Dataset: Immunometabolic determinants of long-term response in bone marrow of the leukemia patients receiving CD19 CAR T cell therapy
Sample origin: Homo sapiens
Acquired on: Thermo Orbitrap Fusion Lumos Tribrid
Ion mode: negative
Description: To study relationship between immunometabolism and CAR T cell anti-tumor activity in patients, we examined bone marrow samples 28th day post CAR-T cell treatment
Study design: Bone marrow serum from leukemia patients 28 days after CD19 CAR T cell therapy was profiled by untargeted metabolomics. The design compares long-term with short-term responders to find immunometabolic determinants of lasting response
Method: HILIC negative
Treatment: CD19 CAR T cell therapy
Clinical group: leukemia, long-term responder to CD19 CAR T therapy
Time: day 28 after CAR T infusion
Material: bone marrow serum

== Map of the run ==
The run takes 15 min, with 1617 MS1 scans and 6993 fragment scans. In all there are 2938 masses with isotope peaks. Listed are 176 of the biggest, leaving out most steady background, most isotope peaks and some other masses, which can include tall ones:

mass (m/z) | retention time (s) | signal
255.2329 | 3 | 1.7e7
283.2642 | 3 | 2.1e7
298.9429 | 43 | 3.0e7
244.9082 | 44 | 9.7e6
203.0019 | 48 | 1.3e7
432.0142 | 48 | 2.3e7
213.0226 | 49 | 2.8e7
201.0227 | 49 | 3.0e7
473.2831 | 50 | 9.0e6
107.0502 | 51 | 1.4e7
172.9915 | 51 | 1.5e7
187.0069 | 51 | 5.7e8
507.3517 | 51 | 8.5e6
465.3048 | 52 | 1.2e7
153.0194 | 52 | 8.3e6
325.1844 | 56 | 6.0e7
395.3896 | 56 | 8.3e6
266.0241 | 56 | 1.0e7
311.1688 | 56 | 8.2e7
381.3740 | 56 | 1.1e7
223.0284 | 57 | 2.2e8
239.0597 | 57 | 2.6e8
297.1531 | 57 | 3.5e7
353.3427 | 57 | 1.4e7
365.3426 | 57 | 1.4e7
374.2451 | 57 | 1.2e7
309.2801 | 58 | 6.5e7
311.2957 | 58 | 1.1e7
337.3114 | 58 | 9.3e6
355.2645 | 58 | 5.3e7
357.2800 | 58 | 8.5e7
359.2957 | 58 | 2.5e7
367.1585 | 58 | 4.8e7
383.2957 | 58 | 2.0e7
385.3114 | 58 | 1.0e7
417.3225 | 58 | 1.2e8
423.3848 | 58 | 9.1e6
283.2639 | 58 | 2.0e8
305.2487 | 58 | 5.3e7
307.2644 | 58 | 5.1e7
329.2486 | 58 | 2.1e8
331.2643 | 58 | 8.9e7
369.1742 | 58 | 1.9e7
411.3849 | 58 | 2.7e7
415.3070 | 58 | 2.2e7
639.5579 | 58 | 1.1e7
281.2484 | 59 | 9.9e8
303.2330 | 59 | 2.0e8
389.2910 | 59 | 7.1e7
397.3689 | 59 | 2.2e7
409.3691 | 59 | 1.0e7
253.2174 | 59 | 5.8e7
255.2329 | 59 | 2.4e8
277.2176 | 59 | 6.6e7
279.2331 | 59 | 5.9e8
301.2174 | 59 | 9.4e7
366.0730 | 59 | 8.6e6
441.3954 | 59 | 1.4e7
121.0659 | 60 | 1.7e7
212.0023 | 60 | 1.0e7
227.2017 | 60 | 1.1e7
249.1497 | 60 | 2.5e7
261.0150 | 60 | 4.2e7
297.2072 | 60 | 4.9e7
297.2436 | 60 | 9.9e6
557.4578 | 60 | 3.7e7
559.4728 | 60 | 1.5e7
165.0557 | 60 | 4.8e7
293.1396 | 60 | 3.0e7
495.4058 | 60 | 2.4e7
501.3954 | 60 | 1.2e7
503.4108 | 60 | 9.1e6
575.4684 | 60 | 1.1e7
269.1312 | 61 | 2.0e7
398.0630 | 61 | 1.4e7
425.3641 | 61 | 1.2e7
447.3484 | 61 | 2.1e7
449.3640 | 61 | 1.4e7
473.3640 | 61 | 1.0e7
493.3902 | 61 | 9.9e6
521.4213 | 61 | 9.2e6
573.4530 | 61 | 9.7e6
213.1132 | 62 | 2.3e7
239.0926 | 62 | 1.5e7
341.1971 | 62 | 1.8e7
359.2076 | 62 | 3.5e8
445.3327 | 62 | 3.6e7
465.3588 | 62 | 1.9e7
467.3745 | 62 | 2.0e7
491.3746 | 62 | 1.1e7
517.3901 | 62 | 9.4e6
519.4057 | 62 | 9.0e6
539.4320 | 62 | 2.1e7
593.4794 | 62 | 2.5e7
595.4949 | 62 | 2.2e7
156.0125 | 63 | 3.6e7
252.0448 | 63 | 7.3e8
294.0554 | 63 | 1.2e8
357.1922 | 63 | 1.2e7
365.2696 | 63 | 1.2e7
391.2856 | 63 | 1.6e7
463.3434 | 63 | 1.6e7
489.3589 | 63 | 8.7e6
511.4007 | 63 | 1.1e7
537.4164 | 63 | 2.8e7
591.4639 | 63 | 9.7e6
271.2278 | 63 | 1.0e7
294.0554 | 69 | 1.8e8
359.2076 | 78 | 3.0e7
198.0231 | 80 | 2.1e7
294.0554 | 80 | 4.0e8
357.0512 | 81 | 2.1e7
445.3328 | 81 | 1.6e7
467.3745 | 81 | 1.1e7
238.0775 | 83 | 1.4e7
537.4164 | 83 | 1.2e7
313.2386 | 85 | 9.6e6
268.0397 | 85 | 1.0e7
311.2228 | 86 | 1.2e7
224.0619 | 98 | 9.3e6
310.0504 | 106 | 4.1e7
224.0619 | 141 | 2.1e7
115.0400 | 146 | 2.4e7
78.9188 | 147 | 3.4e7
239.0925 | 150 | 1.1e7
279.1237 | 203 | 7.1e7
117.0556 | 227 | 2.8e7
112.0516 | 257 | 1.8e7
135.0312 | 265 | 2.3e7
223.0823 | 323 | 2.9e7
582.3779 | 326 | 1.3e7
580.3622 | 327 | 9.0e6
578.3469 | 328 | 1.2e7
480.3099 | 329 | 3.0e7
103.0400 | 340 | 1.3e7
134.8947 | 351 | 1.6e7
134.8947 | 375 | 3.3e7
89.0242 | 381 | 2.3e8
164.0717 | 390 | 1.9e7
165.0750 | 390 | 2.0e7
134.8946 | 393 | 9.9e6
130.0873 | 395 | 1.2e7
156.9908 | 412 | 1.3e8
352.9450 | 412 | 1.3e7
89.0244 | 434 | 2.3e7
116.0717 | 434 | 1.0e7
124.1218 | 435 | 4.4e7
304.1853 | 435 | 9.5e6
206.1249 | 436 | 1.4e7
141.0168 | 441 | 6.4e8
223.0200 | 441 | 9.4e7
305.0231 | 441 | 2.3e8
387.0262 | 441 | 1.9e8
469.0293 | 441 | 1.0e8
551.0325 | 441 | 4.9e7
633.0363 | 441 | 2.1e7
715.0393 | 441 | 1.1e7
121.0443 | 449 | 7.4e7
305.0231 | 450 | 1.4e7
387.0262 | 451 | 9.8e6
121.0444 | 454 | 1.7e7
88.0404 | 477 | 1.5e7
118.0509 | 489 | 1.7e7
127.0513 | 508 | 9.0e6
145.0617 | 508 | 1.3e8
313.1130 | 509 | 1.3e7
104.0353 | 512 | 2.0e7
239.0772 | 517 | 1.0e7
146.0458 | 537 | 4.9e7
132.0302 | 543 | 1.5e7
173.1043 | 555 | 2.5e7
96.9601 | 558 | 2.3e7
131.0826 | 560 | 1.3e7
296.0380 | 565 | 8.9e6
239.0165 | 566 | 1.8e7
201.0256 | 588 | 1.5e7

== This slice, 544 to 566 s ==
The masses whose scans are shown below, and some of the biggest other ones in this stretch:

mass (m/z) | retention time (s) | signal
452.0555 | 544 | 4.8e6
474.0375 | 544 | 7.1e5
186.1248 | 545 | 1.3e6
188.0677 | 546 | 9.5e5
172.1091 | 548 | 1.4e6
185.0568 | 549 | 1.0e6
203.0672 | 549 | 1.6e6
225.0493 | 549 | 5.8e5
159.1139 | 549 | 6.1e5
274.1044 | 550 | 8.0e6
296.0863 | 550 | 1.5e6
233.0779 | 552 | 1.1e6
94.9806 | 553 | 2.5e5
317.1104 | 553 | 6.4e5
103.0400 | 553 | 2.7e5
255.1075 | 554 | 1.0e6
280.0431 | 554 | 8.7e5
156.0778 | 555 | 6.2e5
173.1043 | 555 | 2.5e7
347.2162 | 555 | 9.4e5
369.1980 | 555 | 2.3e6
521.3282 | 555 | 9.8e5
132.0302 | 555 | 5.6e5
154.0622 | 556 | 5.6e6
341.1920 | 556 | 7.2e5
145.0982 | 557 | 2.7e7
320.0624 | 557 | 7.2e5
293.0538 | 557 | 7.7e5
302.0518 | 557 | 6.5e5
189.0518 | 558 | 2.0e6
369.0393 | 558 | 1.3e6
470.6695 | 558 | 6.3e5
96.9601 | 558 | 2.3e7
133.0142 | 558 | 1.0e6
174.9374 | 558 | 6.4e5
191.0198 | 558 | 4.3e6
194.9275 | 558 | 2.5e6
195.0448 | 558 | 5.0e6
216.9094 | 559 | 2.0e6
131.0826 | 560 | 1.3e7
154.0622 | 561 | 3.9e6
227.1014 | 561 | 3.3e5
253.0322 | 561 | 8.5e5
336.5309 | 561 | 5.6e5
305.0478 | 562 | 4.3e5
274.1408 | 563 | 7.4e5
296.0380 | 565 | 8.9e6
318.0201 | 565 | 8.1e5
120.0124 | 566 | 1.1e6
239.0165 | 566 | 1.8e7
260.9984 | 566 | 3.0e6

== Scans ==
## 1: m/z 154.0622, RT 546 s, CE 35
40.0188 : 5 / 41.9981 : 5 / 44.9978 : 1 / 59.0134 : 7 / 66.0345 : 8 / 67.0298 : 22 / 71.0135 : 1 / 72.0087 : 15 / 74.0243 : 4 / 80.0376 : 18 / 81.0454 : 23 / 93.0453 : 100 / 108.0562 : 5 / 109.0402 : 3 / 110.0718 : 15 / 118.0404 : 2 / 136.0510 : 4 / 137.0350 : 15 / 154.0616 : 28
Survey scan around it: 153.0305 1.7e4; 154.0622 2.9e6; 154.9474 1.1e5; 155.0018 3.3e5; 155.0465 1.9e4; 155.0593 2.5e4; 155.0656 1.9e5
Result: histidine, C6H9N3O2, [M-H]-, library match (level 2). SMILES O=C(O)C(N)Cc1cnc[nH]1.
Peaks: 66.0345: C4H4N-; 67.0298: C3H3N2-; 72.0087: C2H2NO2-; 74.0243: C2H4NO2- glycinate; 80.0376: C4H4N2-•; 81.0454: C4H5N2- from *Cc1cnc[nH]1; 93.0453: C5H5N2-; 108.0562: C5H6N3-; 109.0402: C5H5N2O-; 110.0718: C5H8N3-; 118.0404: C6H4N3-; 136.0510: C6H6N3O-; 137.0350: C6H5N2O2-; 154.0616: precursor

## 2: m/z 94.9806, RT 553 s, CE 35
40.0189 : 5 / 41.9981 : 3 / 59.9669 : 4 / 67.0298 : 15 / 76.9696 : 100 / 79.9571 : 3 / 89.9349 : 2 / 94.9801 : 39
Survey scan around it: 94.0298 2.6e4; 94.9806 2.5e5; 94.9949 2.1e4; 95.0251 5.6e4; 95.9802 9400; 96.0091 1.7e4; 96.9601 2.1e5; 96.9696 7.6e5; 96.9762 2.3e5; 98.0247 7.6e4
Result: Reads as inorganic or metal-containing ion. Estimated probability 0.80.

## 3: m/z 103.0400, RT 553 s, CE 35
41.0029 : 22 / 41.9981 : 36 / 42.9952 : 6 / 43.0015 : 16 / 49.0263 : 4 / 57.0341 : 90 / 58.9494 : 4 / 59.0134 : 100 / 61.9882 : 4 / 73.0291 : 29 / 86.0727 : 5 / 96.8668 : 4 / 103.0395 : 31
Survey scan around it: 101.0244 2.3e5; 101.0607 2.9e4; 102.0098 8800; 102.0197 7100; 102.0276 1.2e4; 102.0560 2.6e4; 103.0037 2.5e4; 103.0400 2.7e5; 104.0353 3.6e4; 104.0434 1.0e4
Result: Ion formula C4H7O3-; adduct and structure open. Estimated probability 1.00.
Peaks: 41.0029: C2HO-; 57.0341: C3H5O-; 59.0134: C2H3O2-; 73.0291: C3H5O2-; 103.0395: precursor

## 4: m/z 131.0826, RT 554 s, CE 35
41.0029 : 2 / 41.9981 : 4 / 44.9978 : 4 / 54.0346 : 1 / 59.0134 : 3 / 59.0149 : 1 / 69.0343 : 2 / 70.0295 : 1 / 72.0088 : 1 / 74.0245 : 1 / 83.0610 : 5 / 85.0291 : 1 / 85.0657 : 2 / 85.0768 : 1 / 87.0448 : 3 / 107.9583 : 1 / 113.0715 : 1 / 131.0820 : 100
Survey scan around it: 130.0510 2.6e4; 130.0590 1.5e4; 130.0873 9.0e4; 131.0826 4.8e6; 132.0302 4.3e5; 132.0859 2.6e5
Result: Ion formula C5H11N2O2-; adduct and structure open. Estimated probability 1.00.
Peaks: 41.0029: C2HO-; 41.9981: CNO-; 44.9978: CHO2-; 54.0346: C3H4N-; 59.0134: C2H3O2-; 69.0343: C4H5O-; 70.0295: C3H4NO-; 72.0088: C2H2NO2-; 74.0245: C2H4NO2-; 83.0610: C4H7N2-; 85.0291: C4H5O2-; 85.0768: C4H9N2-; 87.0448: C4H7O2-; 113.0715: C5H9N2O-; 131.0820: precursor

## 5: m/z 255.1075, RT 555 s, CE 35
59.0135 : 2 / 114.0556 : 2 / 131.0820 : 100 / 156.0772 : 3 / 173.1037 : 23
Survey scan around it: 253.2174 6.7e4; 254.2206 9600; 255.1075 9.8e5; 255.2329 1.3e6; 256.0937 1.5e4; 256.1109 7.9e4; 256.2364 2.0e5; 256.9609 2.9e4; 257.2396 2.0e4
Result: Tentatively Homoarginine, N=C(N)NCCCCC(N)C(=O)O (C7H16N4O2, [M-H+HCOONa]-). This ion alone may not settle the call. Estimated probability 0.57. The spectrum may be mixed.
Peaks: 131.0820: C5H11N2O2-; 173.1037: C6H13N4O2-

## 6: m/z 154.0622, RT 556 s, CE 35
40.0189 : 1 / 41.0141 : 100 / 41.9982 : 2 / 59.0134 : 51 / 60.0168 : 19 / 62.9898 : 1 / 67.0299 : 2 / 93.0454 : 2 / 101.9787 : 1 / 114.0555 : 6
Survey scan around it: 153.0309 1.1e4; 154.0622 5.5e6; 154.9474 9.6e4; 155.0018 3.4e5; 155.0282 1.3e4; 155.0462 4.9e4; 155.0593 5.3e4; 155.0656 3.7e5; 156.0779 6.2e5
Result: Ion formula C6H8N3O2-; adduct and structure open. Estimated probability 1.00. Likely class: Carboxylic acids and derivatives.
Peaks: 59.0134: C2H3O2-; 114.0555: C5H8NO2-

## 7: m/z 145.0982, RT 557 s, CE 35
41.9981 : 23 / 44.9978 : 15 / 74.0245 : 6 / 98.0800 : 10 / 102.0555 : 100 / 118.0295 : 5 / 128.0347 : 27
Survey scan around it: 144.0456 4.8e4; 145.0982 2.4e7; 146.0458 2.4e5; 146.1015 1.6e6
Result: Ion formula C6H13N2O2-; adduct and structure open. May be an in-source fragment. Estimated probability 1.00.
Peaks: 41.9981: CNO-; 44.9978: CHO2-; 74.0245: C2H4NO2-; 102.0555: C4H8NO2-

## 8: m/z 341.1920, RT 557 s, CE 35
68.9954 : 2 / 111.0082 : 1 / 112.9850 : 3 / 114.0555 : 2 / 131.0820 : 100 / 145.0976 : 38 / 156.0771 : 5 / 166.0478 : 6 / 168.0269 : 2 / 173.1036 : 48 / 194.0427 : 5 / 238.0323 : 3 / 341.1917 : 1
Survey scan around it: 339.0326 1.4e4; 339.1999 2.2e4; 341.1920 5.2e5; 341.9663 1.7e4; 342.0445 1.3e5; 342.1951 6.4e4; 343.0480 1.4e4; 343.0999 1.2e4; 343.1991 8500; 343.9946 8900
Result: Small ions: 173.1036 C6H13N4O2-, 145.0976 C6H13N2O2-, 131.0820 C5H11N2O2-. Formula: undetermined. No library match.

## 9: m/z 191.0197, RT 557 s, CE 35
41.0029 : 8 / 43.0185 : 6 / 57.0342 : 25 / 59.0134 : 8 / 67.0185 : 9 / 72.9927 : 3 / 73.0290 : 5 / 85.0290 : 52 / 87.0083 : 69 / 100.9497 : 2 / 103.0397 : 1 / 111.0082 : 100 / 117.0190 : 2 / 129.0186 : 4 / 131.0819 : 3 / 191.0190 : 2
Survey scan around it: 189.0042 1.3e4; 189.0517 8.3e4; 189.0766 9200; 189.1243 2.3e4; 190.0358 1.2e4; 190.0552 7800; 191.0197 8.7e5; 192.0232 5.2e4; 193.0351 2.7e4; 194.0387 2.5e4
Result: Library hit: Citric acid; C6H8O7; [M-H]-; O=C(O)CC(O)(CC(=O)O)C(=O)O.
Peaks: 41.0029: C2HO-; 43.0185: C2H3O-; 57.0342: C3H5O-; 59.0134: C2H3O2- acetate or sugar cross-ring ion; 67.0185: C4H3O-; 85.0290: C4H5O2-; 87.0083: C3H3O3-; 103.0397: C4H7O3-; 111.0082: C5H3O3-; 129.0186: C5H5O4-; 191.0190: precursor

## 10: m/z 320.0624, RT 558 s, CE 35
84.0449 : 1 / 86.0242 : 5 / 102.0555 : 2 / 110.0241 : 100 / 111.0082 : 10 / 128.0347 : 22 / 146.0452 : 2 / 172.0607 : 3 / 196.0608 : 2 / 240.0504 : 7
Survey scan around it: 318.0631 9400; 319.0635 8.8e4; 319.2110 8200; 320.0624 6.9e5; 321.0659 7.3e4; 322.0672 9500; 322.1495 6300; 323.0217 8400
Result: [M-H]- of C11H15NO10; a weak lead is O=C(O)CCC(NC(=O)C(O)(CC(=O)O)CC(=O)O)C(=O)O or something close to it. Estimated probability 0.51.
Peaks: 86.0242: C3H4NO2-; 110.0241: C5H4NO2-; 111.0082: C5H3O3-; 128.0347: C5H6NO3-; 240.0504: C10H10NO6-

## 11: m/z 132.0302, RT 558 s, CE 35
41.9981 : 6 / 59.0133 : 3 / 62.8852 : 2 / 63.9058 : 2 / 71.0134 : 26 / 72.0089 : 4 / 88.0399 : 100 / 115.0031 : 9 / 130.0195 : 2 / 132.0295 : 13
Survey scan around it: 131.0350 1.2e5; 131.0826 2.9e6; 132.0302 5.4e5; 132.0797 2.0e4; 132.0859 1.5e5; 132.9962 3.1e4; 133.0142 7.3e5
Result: [M-H]- of C4H7NO4: Aspartic acid, NC(CC(=O)O)C(=O)O. Estimated probability 0.95.
Chance of each structure for C4H7NO4 [M-H]-: Aspartic acid, NC(CC(=O)O)C(=O)O (0.95); not listed (0.05)
Peaks: 41.9981: CNO-; 71.0134: C3H3O2-; 72.0089: C2H2NO2-; 88.0399: C3H6NO2-; 115.0031: C4H3O4-; 132.0295: precursor

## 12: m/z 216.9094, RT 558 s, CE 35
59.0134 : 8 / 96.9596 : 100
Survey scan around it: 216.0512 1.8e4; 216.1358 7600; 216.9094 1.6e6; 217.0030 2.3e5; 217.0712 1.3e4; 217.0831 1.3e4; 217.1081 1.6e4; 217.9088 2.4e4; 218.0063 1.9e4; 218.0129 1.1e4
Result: Reads as inorganic or metal-containing ion. A better scan would help confirm this. Estimated probability 0.78.

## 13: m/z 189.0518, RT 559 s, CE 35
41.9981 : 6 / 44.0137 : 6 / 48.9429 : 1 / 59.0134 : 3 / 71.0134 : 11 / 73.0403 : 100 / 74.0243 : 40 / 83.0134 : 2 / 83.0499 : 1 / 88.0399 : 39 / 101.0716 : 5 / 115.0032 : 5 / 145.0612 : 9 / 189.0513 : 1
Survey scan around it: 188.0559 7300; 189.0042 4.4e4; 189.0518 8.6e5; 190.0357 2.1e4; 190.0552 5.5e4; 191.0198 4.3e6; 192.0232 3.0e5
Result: [M-H]- of C6H10N2O5; probably Glycyl-dl-aspartic acid, NCC(=O)NC(CC(=O)O)C(=O)O or a near isomer. Estimated probability 0.73.
Peaks: 41.9981: CNO-; 44.0137: CH2NO-; 71.0134: C3H3O2-; 73.0403: C2H5N2O-; 74.0243: C2H4NO2-; 88.0399: C3H6NO2-; 101.0716: C4H9N2O-; 115.0032: C4H3O4-; 145.0612: C5H9N2O3-; 189.0513: precursor

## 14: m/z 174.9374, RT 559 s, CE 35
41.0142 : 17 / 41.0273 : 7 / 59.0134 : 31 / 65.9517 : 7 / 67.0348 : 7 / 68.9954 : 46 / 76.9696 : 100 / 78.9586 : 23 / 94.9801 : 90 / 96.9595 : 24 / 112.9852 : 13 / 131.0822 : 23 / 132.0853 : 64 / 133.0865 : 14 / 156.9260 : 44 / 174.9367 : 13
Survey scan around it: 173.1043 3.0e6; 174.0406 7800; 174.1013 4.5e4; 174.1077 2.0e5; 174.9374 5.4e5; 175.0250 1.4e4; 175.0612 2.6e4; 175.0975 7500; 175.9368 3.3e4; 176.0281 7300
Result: Reads as inorganic or metal-containing ion. Estimated probability 0.80.

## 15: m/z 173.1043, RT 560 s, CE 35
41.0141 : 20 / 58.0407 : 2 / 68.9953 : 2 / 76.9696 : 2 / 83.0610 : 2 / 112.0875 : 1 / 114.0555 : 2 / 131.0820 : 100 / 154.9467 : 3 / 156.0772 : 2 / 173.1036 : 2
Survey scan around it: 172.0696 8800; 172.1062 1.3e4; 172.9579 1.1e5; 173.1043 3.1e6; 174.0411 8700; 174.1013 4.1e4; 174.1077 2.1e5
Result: Ion formula C6H13N4O2-; adduct and structure open. Estimated probability 1.00.
Peaks: 131.0820: C5H11N2O2-; 173.1036: precursor

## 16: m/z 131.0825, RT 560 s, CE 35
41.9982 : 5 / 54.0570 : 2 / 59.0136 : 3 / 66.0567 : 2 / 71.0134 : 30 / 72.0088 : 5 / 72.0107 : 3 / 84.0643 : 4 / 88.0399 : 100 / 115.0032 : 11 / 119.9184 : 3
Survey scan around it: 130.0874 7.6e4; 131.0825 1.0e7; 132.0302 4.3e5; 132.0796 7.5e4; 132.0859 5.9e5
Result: Ion formula C5H11N2O2-; adduct and structure open. Estimated probability 1.00.
Peaks: 41.9982: CNO-; 71.0134: C3H3O2-; 72.0088: C2H2NO2-; 88.0399: C3H6NO2-

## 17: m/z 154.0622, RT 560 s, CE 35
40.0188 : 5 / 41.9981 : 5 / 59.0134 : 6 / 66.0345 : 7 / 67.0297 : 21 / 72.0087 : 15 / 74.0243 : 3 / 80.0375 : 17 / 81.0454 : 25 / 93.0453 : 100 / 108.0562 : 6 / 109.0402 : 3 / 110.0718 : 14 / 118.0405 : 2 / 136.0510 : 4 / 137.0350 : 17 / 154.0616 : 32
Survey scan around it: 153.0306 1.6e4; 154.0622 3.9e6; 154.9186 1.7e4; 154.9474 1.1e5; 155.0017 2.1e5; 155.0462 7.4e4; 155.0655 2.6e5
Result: C6H9N3O2, seen as [M-H]-. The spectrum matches histidine, NC(Cc1cnc[nH]1)C(=O)O (MSI level 2).
Peaks: 66.0345: C4H4N-; 67.0297: C3H3N2-; 72.0087: C2H2NO2-; 74.0243: C2H4NO2- glycinate; 80.0375: C4H4N2-•; 81.0454: C4H5N2- from *Cc1cnc[nH]1; 93.0453: C5H5N2-; 108.0562: C5H6N3-; 109.0402: C5H5N2O-; 110.0718: C5H8N3-; 118.0405: C6H4N3-; 136.0510: C6H6N3O-; 137.0350: C6H5N2O2-; 154.0616: precursor

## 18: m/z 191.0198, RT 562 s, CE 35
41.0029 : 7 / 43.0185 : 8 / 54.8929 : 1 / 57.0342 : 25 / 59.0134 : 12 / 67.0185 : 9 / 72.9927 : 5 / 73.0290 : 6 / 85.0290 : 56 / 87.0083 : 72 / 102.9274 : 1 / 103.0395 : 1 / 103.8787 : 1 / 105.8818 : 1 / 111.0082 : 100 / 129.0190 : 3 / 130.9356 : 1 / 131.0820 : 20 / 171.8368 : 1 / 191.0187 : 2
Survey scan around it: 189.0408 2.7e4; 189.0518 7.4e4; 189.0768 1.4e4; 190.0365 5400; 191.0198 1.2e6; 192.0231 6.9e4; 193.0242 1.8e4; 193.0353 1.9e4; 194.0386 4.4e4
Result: Neutral formula C6H8O7 ([M-H]-); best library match Citric acid, SMILES OC(=O)C(O)(CC(=O)O)CC(=O)O.
Peaks: 41.0029: C2HO-; 43.0185: C2H3O-; 57.0342: C3H5O-; 59.0134: C2H3O2- acetate or sugar cross-ring ion; 67.0185: C4H3O-; 85.0290: C4H5O2-; 87.0083: C3H3O3-; 103.0395: C4H7O3-; 111.0082: C5H3O3-; 129.0190: C5H5O4-; 191.0187: precursor

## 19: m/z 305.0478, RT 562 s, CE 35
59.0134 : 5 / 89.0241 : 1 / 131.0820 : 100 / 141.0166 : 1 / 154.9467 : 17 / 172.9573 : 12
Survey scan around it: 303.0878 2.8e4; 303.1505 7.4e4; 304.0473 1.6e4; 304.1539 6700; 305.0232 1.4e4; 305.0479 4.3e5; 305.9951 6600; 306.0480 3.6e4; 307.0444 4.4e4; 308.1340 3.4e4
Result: Small ions: 59.0134 C2H3O2-. Candidate ion formulas, none certain: C7H17N2O7S2- 0.26. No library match.

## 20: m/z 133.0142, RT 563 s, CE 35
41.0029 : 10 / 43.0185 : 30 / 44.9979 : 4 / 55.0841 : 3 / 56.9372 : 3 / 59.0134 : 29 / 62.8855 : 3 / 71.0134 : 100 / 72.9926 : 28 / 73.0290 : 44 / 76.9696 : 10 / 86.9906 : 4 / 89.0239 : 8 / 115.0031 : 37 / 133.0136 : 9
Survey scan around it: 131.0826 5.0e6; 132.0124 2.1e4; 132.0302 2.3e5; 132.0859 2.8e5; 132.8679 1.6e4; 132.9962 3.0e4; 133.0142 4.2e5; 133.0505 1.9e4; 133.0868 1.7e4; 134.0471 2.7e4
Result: Formula C4H6O5, ion [M-H]-. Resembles Malic acid (O=C(O)CC(O)C(=O)O) but not peak for peak; possibly an isomer.
Peaks: 41.0029: C2HO-; 43.0185: C2H3O-; 44.9979: CHO2-; 59.0134: C2H3O2-; 71.0134: C3H3O2-; 72.9926: C2HO3-; 89.0239: C3H5O3-; 115.0031: C4H3O4-; 133.0136: precursor

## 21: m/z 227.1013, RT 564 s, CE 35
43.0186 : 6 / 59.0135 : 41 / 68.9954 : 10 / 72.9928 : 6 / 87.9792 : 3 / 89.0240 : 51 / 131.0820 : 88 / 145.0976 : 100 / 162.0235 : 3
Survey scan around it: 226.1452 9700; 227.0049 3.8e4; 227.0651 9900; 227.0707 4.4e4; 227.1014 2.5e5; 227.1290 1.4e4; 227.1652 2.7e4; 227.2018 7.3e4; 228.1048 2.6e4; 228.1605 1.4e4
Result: Small ions: 145.0976 C6H13N2O2-, 131.0820 C5H11N2O2-, 89.0240 C3H5O3-, 72.9928 C2HO3-, 59.0135 C2H3O2-, 43.0186 C2H3O-. Often a marker: 89.0240 (lactate); isomers are possible. Formula: undetermined. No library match.

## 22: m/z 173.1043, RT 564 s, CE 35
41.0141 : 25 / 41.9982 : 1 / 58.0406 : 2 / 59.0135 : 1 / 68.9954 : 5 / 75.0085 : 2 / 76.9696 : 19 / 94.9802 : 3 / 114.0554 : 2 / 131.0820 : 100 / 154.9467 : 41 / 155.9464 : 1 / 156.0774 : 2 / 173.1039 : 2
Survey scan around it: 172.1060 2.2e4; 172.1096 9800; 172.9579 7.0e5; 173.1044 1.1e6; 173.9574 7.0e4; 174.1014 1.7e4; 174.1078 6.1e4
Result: Ion formula C6H13N4O2-; adduct and structure open. Estimated probability 1.00. Likely class: Carboxylic acids and derivatives.
Peaks: 131.0820: C5H11N2O2-; 173.1039: precursor

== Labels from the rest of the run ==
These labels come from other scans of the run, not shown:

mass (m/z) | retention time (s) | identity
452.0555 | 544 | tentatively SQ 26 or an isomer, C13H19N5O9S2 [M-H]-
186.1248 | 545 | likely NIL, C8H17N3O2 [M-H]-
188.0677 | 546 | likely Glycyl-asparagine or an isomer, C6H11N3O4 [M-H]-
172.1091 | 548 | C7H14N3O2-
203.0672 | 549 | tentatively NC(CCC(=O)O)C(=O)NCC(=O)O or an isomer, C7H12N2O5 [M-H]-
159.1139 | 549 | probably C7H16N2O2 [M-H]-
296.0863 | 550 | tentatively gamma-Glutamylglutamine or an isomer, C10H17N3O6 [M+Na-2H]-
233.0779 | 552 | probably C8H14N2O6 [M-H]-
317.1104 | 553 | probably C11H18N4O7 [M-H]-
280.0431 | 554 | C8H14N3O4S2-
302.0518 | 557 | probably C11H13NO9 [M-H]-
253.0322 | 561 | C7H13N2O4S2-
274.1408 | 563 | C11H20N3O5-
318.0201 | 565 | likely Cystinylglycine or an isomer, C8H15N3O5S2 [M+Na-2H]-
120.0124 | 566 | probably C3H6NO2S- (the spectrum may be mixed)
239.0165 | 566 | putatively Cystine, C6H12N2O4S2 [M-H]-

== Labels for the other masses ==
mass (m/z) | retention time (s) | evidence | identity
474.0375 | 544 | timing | probably [M+Na-2H]- of the molecule that gives 452.0555 (tentatively SQ 26 or an isomer)
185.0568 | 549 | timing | probably [M-H-H2O]- of the molecule that gives 203.0672 (tentatively NC(CCC(=O)O)C(=O)NCC(=O)O or an isomer)
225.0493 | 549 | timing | probably [M+Na-2H]- of the molecule that gives 203.0672 (tentatively NC(CCC(=O)O)C(=O)NCC(=O)O or an isomer)
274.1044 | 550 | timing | probably [M-H]- of the molecule that gives 296.0863 (tentatively gamma-Glutamylglutamine or an isomer)
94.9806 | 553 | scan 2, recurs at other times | probably an inorganic or metal-containing ion (perhaps background, or a peak's tail)
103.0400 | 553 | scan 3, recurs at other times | C4H7O3- (perhaps background, or a peak's tail)
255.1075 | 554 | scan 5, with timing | tentatively Homoarginine, C7H16N4O2 [M-H+HCOONa]- (the spectrum may be mixed), though it may just be [M-H+CH3COONa]- of the molecule that gives 173.1043 (C6H14N4O2)
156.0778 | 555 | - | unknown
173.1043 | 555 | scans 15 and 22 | C6H13N4O2-, which with 347.2162 and 369.1980 fits [M-H]- of C6H14N4O2
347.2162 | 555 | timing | probably [2M-H]- of the molecule that gives 173.1043 (C6H14N4O2)
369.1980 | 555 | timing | probably [2M+Na-2H]- of the molecule that gives 173.1043 (C6H14N4O2)
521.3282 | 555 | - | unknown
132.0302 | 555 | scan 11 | Aspartic acid, C4H7NO4 [M-H]-
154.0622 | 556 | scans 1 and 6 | putatively histidine, C6H9N3O2 [M-H]-
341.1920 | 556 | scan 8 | unknown
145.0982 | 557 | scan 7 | C6H13N2O2-
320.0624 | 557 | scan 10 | tentatively O=C(O)CCC(NC(=O)C(O)(CC(=O)O)CC(=O)O)C(=O)O or an isomer, C11H15NO10 [M-H]-
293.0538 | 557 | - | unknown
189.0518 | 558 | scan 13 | likely Glycyl-dl-aspartic acid or an isomer, C6H10N2O5 [M-H]-
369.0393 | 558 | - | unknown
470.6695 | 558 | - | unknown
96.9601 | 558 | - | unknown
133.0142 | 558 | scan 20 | tentatively Malic acid or an isomer, C4H6O5 [M-H]-
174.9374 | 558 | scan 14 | probably an inorganic or metal-containing ion
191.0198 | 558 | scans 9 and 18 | putatively Citric acid, C6H8O7 [M-H]-
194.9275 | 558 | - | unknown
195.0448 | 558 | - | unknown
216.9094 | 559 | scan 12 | probably an inorganic or metal-containing ion
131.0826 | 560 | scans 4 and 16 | C5H11N2O2-
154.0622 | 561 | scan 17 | putatively histidine, C6H9N3O2 [M-H]-
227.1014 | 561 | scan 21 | unknown
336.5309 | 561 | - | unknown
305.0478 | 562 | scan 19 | unknown
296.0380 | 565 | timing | probably [M-H]- of the molecule that gives 318.0201 (likely Cystinylglycine or an isomer)
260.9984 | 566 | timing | probably [M+Na-2H]- of the molecule that gives 239.0165 (putatively Cystine)

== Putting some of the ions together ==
- At 544 s, 2 masses probably come from one molecule, tentatively SQ 26 or an isomer (C13H19N5O9S2): 452.0555 [M-H]- and 474.0375 [M+Na-2H]-.
- At 549 s, 3 masses probably come from one molecule, tentatively NC(CCC(=O)O)C(=O)NCC(=O)O or an isomer (C7H12N2O5): 203.0672 [M-H]-, 225.0493 [M+Na-2H]- and 185.0568 [M-H-H2O]-.
- At 550 s, 2 masses probably come from one molecule, tentatively gamma-Glutamylglutamine or an isomer (C10H17N3O6): 296.0863 [M+Na-2H]- and 274.1044 [M-H]-.
- At 555 s, 3 masses probably come from one molecule, C6H14N4O2: 173.1043 [M-H]-, 347.2162 [2M-H]- and 369.1980 [2M+Na-2H]-.
- At 565 s, 2 masses probably come from one molecule, likely Cystinylglycine or an isomer (C8H15N3O5S2): 318.0201 [M+Na-2H]- and 296.0380 [M-H]-.
- At 566 s, 2 masses probably come from one molecule, putatively Cystine (C6H12N2O4S2): 239.0165 [M-H]- and 260.9984 [M+Na-2H]-.